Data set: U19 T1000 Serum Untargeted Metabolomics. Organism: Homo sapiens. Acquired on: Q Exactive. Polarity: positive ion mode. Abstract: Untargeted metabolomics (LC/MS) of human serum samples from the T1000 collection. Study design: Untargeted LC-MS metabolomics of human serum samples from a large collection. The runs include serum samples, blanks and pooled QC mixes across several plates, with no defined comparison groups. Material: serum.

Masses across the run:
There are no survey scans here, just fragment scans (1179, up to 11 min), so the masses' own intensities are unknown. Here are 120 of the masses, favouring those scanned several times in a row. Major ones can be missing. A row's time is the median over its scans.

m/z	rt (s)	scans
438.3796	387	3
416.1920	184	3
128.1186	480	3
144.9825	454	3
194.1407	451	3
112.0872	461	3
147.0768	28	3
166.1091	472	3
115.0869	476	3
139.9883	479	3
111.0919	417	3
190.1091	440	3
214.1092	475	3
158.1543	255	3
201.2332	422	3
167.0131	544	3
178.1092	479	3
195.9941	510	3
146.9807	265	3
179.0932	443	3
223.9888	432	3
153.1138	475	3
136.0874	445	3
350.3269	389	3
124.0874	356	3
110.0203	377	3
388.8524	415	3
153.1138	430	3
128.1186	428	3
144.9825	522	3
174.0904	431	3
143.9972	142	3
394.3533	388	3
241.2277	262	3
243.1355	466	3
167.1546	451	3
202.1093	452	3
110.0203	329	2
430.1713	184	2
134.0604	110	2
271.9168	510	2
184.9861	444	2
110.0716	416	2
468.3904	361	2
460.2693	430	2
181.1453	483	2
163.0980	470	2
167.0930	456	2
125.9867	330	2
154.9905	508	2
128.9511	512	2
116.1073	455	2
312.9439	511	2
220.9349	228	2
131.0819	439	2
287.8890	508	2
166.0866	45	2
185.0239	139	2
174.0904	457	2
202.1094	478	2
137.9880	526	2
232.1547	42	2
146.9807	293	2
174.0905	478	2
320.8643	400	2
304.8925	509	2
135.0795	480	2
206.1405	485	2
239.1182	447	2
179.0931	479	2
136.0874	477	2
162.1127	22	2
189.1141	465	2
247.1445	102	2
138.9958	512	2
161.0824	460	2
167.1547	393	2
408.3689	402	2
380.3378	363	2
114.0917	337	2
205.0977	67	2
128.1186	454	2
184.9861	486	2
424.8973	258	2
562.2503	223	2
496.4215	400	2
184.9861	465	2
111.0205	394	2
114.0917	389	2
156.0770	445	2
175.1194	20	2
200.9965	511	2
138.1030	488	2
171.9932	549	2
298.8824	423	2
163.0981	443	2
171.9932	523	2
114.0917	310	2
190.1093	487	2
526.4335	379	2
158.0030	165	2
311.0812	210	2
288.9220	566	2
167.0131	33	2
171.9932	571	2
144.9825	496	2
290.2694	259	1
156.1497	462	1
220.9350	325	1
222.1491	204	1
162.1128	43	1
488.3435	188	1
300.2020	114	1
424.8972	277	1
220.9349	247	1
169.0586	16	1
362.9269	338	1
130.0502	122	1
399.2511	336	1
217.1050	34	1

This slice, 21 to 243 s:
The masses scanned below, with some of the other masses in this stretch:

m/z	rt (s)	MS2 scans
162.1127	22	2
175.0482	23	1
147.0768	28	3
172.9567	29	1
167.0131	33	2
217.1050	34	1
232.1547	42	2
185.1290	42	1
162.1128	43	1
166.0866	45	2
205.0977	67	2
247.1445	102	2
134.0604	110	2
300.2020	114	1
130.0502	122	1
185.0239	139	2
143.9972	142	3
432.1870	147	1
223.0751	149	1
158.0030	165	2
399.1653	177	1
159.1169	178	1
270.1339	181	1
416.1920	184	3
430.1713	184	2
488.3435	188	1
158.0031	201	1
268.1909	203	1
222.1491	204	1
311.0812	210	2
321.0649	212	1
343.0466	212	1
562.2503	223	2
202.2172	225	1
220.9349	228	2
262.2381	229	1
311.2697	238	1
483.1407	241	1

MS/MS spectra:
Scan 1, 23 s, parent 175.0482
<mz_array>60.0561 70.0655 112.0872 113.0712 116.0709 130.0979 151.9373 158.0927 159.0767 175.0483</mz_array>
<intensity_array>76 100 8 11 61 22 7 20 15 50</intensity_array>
Ion formula C7H8N2NaO2+; adduct and structure open. Another ion of the same compound would help confirm this.

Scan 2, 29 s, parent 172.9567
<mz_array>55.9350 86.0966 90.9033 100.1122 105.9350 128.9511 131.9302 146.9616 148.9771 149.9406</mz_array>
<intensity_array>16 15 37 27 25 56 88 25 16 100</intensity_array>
Reads as inorganic or metal-containing ion.

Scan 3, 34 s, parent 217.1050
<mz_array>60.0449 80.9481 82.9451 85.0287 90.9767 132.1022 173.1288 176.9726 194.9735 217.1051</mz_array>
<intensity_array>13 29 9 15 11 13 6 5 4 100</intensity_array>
Small ions: 60.0449 C2H6NO+.

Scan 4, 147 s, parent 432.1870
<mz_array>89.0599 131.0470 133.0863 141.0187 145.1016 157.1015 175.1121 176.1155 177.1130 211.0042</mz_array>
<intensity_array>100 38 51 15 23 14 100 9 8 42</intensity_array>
Best ion formula, uncertain: C19H30NO10+.
Assigned peaks:
  89.0599: C4H9O2+
  133.0863: C6H13O3+
  141.0187: C6H5O4+
  145.1016: C11H13+
  157.1015: C12H13+
  175.1121: C12H15O+
  177.1130: C8H17O4+

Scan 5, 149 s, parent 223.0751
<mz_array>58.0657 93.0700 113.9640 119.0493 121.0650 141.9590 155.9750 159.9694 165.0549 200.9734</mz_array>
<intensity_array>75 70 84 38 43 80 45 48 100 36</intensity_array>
Small ions: 121.0650 C8H9O+, 93.0700 C7H9+, 58.0657 C3H8N+.

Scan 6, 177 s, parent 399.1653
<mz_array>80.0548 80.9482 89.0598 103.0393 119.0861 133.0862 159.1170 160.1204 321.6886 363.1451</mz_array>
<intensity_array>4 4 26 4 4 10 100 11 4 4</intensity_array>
C19H27O9+; most likely C19H26O9 as [M+H]+. No structure assigned.
Assigned peaks:
  89.0598: C4H9O2+
  103.0393: C4H7O3+
  119.0861: C9H11+
  133.0862: C6H13O3+
  159.1170: C12H15+
  363.1451: C19H23O7+ (2 H2O lost)

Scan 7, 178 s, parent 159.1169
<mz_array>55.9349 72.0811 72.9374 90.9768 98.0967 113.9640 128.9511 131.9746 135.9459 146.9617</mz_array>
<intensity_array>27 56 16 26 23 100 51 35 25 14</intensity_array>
No confident match or formula.

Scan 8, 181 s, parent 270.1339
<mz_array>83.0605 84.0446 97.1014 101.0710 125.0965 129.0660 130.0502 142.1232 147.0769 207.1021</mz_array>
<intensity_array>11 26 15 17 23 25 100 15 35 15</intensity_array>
Small ions: 147.0769 C5H11N2O3+, 142.1232 C8H16NO+, 130.0502 C5H8NO3+, 125.0965 C8H13O+, 101.0710 C4H9N2O+, 97.1014 C7H13+, 84.0446 C4H6NO+, 83.0605 C4H7N2+.

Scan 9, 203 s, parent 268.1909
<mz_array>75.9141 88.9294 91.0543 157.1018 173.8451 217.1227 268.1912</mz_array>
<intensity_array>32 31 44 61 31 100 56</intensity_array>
Best ion formula, uncertain: C15H26NO3+.

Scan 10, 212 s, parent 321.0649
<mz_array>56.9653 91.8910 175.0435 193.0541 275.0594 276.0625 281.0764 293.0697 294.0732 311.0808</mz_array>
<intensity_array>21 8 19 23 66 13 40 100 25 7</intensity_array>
Reads as calcium adduct ion (CaC14H17O6+).

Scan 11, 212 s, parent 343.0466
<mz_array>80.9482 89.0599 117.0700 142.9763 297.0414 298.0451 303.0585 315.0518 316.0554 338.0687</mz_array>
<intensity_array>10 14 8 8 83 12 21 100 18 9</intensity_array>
Precursor loses CO to 315.0518, CH2O2 to 297.0414. Small ions: 117.0700 C9H9+, 89.0599 C4H9O2+.

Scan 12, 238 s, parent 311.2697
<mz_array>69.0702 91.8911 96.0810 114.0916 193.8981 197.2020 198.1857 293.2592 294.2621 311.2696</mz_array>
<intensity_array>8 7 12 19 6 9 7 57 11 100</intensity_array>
Best ion formula, uncertain: C18H35N2O2+. A better scan would help confirm this.
Assigned peaks:
  69.0702: C5H9+
  96.0810: C6H10N+
  114.0916: C6H12NO+
  197.2020: C12H25N2+
  198.1857: C12H24NO+
  293.2592: C18H33N2O+ (H2O lost)
  311.2696: C18H35N2O2+ (precursor)

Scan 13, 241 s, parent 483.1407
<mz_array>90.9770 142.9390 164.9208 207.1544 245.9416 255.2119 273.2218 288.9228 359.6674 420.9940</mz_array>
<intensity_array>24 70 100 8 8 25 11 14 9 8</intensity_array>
No confident match or formula.

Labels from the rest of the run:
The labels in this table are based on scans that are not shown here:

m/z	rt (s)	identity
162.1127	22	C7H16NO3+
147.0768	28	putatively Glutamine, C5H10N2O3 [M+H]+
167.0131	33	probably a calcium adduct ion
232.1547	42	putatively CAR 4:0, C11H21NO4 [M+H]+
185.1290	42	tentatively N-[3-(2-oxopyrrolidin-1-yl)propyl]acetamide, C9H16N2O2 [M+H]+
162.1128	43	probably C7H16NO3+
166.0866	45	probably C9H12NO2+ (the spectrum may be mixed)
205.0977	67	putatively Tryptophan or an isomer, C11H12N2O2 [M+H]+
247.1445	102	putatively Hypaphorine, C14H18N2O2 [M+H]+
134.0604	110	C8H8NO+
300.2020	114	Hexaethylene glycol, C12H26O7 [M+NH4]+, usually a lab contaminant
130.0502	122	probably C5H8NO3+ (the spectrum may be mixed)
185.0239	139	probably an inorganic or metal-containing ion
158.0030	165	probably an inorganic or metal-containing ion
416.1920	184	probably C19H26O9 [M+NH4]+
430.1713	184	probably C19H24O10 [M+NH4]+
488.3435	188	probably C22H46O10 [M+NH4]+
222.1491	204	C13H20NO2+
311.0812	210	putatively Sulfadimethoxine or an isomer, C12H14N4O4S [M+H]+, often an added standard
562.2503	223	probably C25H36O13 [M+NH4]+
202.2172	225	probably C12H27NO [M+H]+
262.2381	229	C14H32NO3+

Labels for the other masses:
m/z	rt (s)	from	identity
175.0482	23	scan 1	probably C7H8N2NaO2+
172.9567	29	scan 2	probably an inorganic or metal-containing ion
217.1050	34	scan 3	unknown
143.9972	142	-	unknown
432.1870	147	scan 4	tentatively C19H30NO10+
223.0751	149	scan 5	unknown
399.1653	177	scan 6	probably C19H26O9 [M+H]+
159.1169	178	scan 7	unknown
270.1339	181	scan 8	unknown
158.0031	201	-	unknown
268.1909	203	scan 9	tentatively C15H26NO3+
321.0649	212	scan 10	probably a calcium adduct ion
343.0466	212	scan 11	unknown
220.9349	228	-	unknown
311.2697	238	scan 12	tentatively C18H35N2O2+
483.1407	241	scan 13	unknown